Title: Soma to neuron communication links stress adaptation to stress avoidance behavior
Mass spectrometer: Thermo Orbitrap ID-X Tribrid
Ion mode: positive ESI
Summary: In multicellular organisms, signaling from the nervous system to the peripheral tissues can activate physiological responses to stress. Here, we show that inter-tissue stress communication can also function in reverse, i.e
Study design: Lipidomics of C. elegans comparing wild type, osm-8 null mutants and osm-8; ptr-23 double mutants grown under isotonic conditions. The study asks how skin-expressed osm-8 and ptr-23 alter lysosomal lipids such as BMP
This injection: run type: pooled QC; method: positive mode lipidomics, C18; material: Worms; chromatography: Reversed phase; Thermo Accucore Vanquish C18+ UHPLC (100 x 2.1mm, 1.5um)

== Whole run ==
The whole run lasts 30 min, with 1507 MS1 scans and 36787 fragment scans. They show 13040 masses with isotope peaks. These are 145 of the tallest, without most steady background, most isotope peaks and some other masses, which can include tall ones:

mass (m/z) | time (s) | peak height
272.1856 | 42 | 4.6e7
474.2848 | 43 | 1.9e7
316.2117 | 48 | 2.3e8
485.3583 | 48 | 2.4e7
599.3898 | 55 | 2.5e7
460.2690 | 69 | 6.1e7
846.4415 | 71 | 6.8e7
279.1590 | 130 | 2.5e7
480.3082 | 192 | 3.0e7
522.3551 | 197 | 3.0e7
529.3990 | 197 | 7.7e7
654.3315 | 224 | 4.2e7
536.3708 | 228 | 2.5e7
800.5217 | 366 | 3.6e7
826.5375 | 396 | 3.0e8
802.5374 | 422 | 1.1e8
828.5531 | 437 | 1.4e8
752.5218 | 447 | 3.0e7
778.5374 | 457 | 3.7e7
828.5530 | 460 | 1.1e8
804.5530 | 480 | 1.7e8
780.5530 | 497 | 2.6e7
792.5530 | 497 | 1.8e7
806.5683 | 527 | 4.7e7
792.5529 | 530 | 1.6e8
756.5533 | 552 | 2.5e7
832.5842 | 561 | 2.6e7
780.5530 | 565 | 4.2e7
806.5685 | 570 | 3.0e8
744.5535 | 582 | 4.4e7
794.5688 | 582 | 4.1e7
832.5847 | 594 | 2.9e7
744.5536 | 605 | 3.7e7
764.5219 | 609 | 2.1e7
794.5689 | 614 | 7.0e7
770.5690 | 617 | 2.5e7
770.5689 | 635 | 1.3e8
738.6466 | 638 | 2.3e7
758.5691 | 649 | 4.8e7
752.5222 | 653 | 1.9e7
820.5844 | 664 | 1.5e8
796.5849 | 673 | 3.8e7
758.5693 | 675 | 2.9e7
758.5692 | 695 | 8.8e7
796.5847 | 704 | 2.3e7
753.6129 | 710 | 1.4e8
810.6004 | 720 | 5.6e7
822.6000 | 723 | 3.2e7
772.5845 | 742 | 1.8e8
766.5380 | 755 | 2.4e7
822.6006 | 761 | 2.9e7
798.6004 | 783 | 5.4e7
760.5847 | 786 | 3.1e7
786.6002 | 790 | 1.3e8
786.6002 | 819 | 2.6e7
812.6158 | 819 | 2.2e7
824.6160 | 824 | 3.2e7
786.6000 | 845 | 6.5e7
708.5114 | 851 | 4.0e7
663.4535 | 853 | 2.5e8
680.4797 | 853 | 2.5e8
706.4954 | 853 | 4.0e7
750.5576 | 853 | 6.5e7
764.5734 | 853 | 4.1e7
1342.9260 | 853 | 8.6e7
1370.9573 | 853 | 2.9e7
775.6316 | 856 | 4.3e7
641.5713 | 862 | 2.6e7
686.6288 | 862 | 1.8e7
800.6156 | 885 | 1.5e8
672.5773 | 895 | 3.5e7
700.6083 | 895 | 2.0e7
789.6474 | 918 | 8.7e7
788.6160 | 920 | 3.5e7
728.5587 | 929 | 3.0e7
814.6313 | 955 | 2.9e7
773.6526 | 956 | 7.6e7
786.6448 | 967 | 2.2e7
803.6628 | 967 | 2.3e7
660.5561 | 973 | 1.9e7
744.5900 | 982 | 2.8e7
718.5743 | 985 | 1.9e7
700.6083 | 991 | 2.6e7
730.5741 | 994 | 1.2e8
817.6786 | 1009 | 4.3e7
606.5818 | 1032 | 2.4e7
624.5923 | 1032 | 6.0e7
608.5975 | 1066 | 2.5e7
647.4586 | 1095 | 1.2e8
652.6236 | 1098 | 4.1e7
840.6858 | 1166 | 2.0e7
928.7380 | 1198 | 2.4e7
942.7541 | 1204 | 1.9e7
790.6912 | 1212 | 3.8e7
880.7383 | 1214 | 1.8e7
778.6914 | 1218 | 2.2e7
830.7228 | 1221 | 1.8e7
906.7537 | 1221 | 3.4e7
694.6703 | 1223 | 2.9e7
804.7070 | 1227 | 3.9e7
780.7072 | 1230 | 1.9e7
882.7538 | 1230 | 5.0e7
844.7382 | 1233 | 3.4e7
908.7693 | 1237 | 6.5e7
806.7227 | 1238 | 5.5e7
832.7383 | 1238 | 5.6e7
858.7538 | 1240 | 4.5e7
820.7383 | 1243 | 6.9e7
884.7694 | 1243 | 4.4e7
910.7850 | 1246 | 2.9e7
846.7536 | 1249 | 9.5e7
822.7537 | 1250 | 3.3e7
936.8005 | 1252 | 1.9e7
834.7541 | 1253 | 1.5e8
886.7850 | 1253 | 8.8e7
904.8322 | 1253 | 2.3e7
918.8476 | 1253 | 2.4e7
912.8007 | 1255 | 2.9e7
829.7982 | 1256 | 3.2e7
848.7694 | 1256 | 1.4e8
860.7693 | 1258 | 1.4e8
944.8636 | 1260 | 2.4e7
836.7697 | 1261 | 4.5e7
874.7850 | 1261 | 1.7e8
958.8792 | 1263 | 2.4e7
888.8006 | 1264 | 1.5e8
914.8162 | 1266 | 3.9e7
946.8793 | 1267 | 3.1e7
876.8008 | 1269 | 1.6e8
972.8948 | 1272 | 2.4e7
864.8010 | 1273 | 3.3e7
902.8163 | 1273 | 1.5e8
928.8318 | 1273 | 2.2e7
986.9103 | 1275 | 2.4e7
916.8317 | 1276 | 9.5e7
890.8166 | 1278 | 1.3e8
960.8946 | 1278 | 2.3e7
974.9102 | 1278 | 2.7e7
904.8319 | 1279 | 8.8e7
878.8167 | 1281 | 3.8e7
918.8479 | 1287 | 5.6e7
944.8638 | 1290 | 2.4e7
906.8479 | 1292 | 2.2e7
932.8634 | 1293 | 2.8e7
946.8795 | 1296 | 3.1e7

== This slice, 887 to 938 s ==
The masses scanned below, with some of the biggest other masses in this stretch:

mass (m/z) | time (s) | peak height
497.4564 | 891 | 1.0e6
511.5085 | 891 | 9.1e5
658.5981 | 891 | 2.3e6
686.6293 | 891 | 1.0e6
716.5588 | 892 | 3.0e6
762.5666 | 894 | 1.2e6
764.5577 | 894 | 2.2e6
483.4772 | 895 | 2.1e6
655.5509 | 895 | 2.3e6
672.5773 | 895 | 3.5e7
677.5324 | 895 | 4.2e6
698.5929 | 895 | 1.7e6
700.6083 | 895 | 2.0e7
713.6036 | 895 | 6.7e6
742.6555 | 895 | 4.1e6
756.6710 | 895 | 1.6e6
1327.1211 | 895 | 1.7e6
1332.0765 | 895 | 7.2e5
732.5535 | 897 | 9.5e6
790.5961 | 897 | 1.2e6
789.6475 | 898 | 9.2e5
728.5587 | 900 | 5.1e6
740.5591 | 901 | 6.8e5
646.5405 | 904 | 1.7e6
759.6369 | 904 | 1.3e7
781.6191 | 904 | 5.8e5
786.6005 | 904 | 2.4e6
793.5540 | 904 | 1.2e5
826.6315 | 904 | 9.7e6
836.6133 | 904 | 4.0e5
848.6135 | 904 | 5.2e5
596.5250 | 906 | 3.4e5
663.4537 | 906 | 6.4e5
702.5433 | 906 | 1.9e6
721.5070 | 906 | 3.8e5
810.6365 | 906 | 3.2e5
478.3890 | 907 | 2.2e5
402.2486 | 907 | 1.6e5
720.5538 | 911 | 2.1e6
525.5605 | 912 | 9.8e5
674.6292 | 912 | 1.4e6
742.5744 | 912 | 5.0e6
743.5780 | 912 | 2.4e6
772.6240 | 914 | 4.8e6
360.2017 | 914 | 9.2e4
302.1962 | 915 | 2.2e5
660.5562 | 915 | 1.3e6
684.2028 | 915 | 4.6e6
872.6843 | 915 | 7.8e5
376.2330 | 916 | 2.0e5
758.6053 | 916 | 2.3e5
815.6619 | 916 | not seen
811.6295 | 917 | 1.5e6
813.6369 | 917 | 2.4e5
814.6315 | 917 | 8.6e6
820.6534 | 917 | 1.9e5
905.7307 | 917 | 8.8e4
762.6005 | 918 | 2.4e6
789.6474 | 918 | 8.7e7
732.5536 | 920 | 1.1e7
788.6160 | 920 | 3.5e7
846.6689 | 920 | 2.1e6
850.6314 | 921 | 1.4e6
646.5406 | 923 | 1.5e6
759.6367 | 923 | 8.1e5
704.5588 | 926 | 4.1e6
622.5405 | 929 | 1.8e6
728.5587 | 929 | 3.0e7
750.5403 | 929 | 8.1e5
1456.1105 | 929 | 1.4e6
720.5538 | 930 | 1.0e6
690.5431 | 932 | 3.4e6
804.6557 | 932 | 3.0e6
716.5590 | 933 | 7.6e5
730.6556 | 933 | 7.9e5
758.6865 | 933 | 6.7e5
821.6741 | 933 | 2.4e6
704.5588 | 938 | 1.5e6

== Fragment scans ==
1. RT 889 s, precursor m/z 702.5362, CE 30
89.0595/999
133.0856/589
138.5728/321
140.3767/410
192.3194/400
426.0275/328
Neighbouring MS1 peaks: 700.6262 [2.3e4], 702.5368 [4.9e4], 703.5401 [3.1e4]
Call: Ion C35H76NO12+, likely [M+NH4]+ of C35H72O12; structure open. (p = 0.72).
Fragment ions:
  89.0595 = C4H9O2+
  133.0856 = C6H13O3+

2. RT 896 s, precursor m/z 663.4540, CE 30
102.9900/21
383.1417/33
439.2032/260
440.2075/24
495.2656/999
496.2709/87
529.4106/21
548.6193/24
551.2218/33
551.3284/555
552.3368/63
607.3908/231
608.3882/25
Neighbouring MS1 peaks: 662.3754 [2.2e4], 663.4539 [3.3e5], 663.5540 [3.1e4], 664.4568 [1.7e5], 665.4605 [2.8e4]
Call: Level 2: Tris(2,4-di-tert-butylphenyl)phosphate | C42H63O4P | [M+H]+ | CC(C)(C)c1ccc(OP(=O)(Oc2ccc(C(C)(C)C)cc2C(C)(C)C)Oc2ccc(C(C)(C)C)cc2C(C)(C)C)c(C(C)(C)C)c1.
Fragment ions:
  439.2032 = C26H32O4P+
  495.2656 = C30H40O4P+ (loss of C12H24)
  551.3284 = C34H48O4P+ (loss of C8H16)
  607.3908 = C38H56O4P+ (loss of C4H8)

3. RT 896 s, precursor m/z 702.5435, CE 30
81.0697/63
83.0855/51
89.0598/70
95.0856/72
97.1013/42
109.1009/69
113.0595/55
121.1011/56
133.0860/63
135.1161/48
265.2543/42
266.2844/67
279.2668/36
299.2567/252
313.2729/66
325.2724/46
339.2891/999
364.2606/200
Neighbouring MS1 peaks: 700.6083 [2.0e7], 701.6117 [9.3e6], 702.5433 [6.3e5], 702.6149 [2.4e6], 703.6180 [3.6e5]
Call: Ion C39H77NO7P+, likely [M+H]+ of C39H76NO7P; structure open. (p = 0.93). Likely class: Glycerophospholipids.
Fragment ions:
  81.0697 = C6H9+
  83.0855 = C6H11+
  95.0856 = C7H11+
  97.1013 = C7H13+
  109.1009 = C8H13+
  113.0595 = C6H9O2+
  121.1011 = C9H13+
  135.1161 = C10H15+
  266.2844 = C18H36N+
  299.2567 = C18H35O3+
  313.2729 = C19H37O3+
  325.2724 = C20H37O3+
  339.2891 = C21H39O3+
  364.2606 = C18H39NO4P+

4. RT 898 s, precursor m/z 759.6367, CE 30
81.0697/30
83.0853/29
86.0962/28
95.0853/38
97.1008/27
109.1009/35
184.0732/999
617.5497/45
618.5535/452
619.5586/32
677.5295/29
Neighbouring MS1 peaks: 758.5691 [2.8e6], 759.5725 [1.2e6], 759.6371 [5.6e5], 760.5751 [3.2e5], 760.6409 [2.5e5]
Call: [M+H]+ of SM 38:1;O2, C43H87N2O6P. (p = 0.93).
Fragment ions:
  184.0732 = C5H15NO4P+

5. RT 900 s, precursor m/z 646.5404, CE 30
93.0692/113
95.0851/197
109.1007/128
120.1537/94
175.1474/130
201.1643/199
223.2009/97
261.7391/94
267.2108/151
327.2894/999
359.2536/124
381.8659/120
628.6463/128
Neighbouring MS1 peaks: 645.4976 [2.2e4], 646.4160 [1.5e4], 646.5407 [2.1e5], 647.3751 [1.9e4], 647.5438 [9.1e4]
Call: Tentative composition C40H72NO5+.
Fragment ions:
  93.0692 = C7H9+
  95.0851 = C7H11+
  109.1007 = C8H13+
  175.1474 = C13H19+
  201.1643 = C15H21+
  267.2108 = C20H27+
  327.2894 = C20H39O3+

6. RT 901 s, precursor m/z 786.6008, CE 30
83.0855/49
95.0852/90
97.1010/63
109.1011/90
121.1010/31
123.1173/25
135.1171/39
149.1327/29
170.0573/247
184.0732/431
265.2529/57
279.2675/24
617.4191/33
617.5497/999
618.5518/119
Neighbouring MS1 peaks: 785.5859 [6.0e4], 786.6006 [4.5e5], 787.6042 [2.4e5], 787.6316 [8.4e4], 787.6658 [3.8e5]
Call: The ion is C44H85NO8P+. (p = 1.00). Likely class: Glycerophospholipids.
Fragment ions:
  83.0855 = C6H11+
  95.0852 = C7H11+
  97.1010 = C7H13+
  109.1011 = C8H13+
  170.0573 = C4H13NO4P+
  184.0732 = C5H15NO4P+
  265.2529 = C18H33O+
  617.5497 = C40H73O4+ (loss of C4H12NO4P)

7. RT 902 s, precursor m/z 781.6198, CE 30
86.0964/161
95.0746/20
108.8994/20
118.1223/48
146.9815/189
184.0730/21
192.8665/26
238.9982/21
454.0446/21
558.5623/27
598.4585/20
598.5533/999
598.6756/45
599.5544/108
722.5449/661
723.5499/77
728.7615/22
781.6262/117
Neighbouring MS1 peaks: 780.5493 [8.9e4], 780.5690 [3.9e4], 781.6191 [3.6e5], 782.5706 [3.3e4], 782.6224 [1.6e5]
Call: Appears at about the same time as scan 4, and the two masses fit one molecule, C43H87N2O6P, as [M+H]+ there and [M+Na]+ here. The ion is then C43H87N2NaO6P+.
Fragment ions:
  86.0964 = C5H12N+
  118.1223 = C6H16NO+
  146.9815 = C2H5NaO4P+
  722.5449 = C40H78NNaO6P+ (loss of C3H9N)
  781.6262 = C43H87N2NaO6P+ (precursor)

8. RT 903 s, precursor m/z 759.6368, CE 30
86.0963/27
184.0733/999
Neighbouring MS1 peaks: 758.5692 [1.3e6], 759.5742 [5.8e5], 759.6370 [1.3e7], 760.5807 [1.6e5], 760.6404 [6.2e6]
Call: [M+H]+ of SM 38:1;O2, C43H87N2O6P. (p = 1.00).
Fragment ions:
  184.0733 = C5H15NO4P+

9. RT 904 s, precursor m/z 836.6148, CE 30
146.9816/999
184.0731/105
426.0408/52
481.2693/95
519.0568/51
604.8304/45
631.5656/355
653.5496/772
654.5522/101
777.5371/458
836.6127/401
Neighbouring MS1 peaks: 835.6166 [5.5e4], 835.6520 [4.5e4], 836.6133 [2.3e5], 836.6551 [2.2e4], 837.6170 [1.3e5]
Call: [M+Na]+ of PC 38:2, C46H88NO8P. This ion alone may not settle the call. (p = 0.93).
Fragment ions:
  146.9816 = C2H5NaO4P+
  481.2693 = C24H43NaO6P+
  631.5656 = C41H75O4+
  653.5496 = C43H73O4+
  777.5371 = C43H79NaO8P+ (loss of C3H9N)
  836.6127 = C46H88NNaO8P+ (precursor)

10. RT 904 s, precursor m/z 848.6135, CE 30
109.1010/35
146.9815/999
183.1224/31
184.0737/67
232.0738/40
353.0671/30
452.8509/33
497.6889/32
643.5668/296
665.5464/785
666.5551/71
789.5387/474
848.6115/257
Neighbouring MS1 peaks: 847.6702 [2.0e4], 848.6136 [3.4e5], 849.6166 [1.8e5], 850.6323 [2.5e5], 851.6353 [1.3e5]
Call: Tentative composition C47H88NNaO8P+.
Fragment ions:
  146.9815 = C2H5NaO4P+
  666.5551 = C38H78NNaO4P+ (loss of C9H10O4)
  789.5387 = C44H79NaO8P+ (loss of C3H9N)
  848.6115 = C47H88NNaO8P+ (precursor)

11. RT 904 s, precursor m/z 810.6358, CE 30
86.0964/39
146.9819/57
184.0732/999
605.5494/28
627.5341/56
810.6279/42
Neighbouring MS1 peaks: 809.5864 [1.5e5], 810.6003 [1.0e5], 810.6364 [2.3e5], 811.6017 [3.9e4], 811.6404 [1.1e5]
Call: The ion is C47H89NO7P+. (p = 0.98).
Fragment ions:
  184.0732 = C5H15NO4P+
  627.5341 = C41H71O4+
  810.6279 = C47H89NO7P+ (precursor)

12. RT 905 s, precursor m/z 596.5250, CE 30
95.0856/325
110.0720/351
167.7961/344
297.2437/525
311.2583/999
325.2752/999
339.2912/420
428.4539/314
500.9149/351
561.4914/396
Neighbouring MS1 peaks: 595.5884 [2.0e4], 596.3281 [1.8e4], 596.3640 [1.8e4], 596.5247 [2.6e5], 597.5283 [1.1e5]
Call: The ion is C36H70NO5+. (p = 1.00). Likely class: Glycerolipids.
Fragment ions:
  95.0856 = C7H11+
  297.2437 = C21H31N+•
  311.2583 = C19H35O3+
  325.2752 = C23H35N+•

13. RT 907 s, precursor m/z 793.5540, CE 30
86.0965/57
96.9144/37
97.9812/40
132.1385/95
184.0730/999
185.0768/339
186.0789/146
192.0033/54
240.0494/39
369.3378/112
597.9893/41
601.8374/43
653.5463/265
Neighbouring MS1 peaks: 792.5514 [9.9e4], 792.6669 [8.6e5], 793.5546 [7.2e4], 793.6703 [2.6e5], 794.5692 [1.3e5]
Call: Tentative composition C43H80NNaO8P+. (p = 0.80) Likely class: Glycerophospholipids. The selected precursor is its M+1 isotope peak. The spectrum may be mixed.

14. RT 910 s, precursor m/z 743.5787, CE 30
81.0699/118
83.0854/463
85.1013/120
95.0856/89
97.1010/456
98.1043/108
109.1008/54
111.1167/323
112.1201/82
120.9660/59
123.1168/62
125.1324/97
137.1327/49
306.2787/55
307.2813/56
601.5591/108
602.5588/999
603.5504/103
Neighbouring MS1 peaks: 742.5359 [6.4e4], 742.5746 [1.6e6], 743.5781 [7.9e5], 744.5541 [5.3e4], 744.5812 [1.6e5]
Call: Tentative composition C42H81NO7P+. The selected precursor is its M+1 isotope peak. (p = 0.74)

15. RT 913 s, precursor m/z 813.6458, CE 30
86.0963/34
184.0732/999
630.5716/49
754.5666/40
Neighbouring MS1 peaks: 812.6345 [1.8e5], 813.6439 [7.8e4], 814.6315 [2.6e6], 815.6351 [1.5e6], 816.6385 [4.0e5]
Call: Tentative composition C44H91N2NaO7P+. (p = 0.67)

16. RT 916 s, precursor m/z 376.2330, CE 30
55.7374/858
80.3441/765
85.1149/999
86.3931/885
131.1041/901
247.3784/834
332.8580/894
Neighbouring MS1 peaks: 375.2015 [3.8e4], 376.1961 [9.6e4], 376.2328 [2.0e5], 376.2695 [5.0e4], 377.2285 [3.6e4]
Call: Tentative composition C18H34NO7+. A better scan would help confirm this. Much of the strong signal is not assigned to this ion.

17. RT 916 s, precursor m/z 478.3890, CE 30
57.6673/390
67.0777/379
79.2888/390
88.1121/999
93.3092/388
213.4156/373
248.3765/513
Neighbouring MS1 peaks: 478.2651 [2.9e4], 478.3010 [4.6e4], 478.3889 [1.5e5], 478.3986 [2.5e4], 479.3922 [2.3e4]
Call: The ion is C29H52NO4+. A better scan would help confirm this. Much of the strong signal is not assigned to this ion.

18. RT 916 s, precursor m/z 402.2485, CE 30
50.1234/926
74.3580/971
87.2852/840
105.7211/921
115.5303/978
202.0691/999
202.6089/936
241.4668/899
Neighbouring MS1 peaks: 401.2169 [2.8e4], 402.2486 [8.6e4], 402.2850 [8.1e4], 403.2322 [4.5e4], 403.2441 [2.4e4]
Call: Tentative composition C20H36NO7+. This ion alone may not settle the call. Much of the strong signal is not assigned to this ion. The spectrum may be mixed.

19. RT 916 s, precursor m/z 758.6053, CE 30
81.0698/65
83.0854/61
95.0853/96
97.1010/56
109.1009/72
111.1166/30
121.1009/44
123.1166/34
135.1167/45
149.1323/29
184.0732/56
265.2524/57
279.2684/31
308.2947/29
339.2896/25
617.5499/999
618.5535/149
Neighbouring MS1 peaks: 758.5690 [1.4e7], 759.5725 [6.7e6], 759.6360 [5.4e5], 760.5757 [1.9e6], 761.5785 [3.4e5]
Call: Fragments with one fitting formula: 109.1009 C8H13+, 97.1010 C7H13+, 95.0853 C7H11+, 83.0854 C6H11+, 81.0698 C6H9+. Formula: undetermined. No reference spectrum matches. The spectrum may be mixed.

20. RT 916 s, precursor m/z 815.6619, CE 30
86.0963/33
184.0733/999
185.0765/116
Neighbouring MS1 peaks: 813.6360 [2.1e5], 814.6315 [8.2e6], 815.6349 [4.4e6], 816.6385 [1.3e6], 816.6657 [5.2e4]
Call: A weak lead: PC O-38:3, C46H88NO7P, [M+NH4]+. (p = 0.57).
Fragment ions:
  184.0733 = C5H15NO4P+

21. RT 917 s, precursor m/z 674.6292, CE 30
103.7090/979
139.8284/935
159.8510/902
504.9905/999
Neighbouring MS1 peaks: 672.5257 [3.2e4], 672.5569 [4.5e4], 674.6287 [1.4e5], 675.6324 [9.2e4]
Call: Tentative composition C40H84NO6+. This ion alone may not settle the call. Much of the strong signal is not assigned to this ion.

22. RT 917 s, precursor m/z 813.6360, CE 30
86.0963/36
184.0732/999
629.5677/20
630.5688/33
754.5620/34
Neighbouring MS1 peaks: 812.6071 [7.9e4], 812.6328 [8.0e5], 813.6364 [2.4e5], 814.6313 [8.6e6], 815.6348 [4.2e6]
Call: Tentative composition C44H89N2NaO7P+. The selected precursor is its M+2 isotope peak. (p = 0.64)

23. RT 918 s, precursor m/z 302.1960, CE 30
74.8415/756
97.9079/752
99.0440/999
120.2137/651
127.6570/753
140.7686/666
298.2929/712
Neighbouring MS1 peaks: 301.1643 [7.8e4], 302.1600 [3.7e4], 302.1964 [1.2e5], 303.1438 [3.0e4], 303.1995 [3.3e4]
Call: Tentative composition C15H28NO5+. Much of the strong signal is not assigned to this ion.

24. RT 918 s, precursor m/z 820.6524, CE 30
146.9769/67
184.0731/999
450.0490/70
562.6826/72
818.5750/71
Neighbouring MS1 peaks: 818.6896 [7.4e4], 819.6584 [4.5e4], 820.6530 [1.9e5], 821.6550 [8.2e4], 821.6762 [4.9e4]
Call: Tentative composition C44H91N3O8P+. This ion alone may not settle the call. (p = 0.75).
Fragment ions:
  184.0731 = C5H15NO4P+

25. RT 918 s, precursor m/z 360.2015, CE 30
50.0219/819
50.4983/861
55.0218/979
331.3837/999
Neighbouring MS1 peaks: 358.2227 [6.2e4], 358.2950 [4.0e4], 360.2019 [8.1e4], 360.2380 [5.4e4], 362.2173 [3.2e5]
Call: Tentative composition C17H30NO7+. This ion alone may not settle the call. Much of the strong signal is not assigned to this ion.

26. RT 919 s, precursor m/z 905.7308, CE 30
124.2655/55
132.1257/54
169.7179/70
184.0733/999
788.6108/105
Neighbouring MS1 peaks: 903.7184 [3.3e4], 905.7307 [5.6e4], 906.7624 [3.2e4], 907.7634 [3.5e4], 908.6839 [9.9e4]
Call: Probably PS O-44:1, C50H98NO9P, as [M+NH4]+. (p = 0.72).
Fragment ions:
  184.0733 = C5H15NO4P+

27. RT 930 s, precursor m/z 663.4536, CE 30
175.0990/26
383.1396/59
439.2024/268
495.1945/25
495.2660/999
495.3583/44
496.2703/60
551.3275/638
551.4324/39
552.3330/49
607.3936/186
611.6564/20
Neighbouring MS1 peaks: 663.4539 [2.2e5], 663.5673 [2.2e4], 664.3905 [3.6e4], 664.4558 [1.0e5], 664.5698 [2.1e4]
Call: Neutral formula C42H63O4P ([M+H]+); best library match Tris(2,4-di-tert-butylphenyl)phosphate, SMILES CC(C)(C)c1ccc(OP(=O)(Oc2ccc(C(C)(C)C)cc2C(C)(C)C)Oc2ccc(C(C)(C)C)cc2C(C)(C)C)c(C(C)(C)C)c1. Class: Organic phosphoric acids and derivatives.
Fragment ions:
  383.1396 = C22H24O4P+
  439.2024 = C26H32O4P+
  495.2660 = C30H40O4P+ (loss of C12H24)
  551.3275 = C34H48O4P+ (loss of C8H16)

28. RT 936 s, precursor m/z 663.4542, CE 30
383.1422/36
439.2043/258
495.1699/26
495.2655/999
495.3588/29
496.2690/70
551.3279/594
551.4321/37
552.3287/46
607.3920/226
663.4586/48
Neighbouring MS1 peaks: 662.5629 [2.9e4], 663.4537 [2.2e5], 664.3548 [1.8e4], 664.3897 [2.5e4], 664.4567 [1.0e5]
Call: C42H63O4P, seen as [M+H]+. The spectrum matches Tris(2,4-di-tert-butylphenyl)phosphate, CC(C)(C)c1ccc(OP(=O)(Oc2ccc(C(C)(C)C)cc2C(C)(C)C)Oc2ccc(C(C)(C)C)cc2C(C)(C)C)c(C(C)(C)C)c1 (MSI level 2). No standard was run, so an isomer is possible.
Fragment ions:
  495.2655 = C30H40O4P+ (loss of C12H24)
  551.3279 = C34H48O4P+ (loss of C8H16)
  663.4586 = C42H64O4P+ (precursor)

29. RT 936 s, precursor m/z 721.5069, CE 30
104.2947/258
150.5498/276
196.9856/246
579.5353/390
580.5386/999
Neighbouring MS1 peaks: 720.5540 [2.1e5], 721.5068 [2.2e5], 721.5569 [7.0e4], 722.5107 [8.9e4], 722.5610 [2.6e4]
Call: Tentative composition C44H70N2O4P+. This ion alone may not settle the call. Much of the strong signal is not assigned to this ion.

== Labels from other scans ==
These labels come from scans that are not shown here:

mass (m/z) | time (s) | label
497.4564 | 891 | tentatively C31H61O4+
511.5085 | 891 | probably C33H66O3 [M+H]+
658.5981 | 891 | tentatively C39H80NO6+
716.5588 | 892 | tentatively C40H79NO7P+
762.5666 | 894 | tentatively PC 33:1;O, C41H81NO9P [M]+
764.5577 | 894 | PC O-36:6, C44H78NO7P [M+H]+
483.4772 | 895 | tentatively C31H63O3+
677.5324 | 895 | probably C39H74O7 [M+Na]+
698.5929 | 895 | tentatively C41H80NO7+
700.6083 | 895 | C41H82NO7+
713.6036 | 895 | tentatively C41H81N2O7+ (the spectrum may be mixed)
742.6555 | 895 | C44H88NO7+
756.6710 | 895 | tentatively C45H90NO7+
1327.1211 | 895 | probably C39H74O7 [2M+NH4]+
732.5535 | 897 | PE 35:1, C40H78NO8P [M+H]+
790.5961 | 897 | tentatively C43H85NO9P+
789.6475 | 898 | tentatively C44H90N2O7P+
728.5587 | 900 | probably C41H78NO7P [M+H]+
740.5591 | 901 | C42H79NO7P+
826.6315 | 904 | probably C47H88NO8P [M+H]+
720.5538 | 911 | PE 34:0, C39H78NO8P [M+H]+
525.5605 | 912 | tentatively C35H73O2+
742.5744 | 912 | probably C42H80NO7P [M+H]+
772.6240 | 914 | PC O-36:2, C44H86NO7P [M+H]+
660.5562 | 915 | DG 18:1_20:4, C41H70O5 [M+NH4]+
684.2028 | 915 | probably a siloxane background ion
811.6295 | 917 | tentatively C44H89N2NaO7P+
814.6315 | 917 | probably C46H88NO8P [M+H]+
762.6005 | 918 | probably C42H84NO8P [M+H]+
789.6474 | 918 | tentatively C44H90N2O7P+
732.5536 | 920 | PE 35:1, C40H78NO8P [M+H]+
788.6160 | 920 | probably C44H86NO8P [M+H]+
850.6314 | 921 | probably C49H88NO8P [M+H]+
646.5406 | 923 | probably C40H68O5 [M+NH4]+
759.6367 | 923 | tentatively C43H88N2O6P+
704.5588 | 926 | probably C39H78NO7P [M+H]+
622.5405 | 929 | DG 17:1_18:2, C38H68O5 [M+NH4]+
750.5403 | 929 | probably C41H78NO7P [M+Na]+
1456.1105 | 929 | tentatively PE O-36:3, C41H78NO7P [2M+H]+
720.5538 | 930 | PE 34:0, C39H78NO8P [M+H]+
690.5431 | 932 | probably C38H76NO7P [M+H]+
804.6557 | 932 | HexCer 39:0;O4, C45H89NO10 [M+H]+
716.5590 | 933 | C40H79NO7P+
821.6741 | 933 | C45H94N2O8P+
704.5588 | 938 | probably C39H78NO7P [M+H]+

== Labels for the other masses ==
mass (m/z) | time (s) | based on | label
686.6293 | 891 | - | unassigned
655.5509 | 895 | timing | probably [M+H]+ of the molecule that gives 677.5324 (C39H74O7)
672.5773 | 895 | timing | probably [M+NH4]+ of the molecule that gives 677.5324 (C39H74O7)
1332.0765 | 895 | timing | probably [2M+Na]+ of the molecule that gives 677.5324 (C39H74O7)
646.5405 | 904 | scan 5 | tentatively C40H72NO5+
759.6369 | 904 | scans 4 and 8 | SM 38:1;O2, C43H87N2O6P [M+H]+
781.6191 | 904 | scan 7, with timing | probably [M+Na]+ of the molecule that gives 759.6369 (SM 38:1;O2)
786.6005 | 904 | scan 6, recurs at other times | C44H85NO8P+ (perhaps background, or a peak's tail)
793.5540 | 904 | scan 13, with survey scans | probably an isotope peak of 792.5511
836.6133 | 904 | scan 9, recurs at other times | likely PC 38:2, C46H88NO8P [M+Na]+ (perhaps background, or a peak's tail)
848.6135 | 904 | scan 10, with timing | probably [M+Na]+ of the molecule that gives 826.6315 (C47H88NO8P)
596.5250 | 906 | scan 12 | C36H70NO5+
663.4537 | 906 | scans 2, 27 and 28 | putatively Tris(2,4-di-tert-butylphenyl)phosphate, C42H63O4P [M+H]+, usually a lab contaminant
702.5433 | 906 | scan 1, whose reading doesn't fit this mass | unassigned
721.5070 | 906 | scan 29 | tentatively C44H70N2O4P+ (the spectrum may be mixed)
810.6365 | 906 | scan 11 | C47H89NO7P+
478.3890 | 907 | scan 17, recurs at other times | probably C29H52NO4+ (the spectrum may be mixed) (perhaps background, or a peak's tail)
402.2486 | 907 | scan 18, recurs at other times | tentatively C20H36NO7+ (the spectrum may be mixed) (perhaps background, or a peak's tail)
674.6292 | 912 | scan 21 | tentatively C40H84NO6+ (the spectrum may be mixed)
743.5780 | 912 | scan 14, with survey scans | probably an isotope peak of 742.5744
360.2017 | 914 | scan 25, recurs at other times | tentatively C17H30NO7+ (the spectrum may be mixed) (perhaps background, or a peak's tail)
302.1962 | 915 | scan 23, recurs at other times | tentatively C15H28NO5+ (the spectrum may be mixed) (perhaps background, or a peak's tail)
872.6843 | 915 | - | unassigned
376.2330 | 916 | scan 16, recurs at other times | tentatively C18H34NO7+ (the spectrum may be mixed) (perhaps background, or a peak's tail)
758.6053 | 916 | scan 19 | unassigned
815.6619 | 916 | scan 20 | tentatively PC O-38:3, C46H88NO7P [M+NH4]+ (not in the survey scan, so doubtful)
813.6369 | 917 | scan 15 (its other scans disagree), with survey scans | probably an isotope peak of 811.6295, and not the ion that its scan alone suggests
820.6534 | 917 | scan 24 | tentatively C44H91N3O8P+
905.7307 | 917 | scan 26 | likely PS O-44:1, C50H98NO9P [M+NH4]+
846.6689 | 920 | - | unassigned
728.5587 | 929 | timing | probably [M+H]+ of the molecule that gives 1456.1105 (tentatively PE O-36:3)
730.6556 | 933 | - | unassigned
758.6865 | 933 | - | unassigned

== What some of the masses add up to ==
- At 895 s, 4 masses probably come from one molecule, C39H74O7: 677.5324 [M+Na]+, 655.5509 [M+H]+, 672.5773 [M+NH4]+ and 1332.0765 [2M+Na]+.
- At 904 s, 2 masses probably come from one molecule, SM 38:1;O2 (C43H87N2O6P): 759.6369 [M+H]+ and 781.6191 [M+Na]+.
- At 904 s, 2 masses probably come from one molecule, C47H88NO8P: 826.6315 [M+H]+ and 848.6135 [M+Na]+.
- At 929 s, 2 masses probably come from one molecule, tentatively PE O-36:3 (C41H78NO7P): 1456.1105 [2M+H]+ and 728.5587 [M+H]+.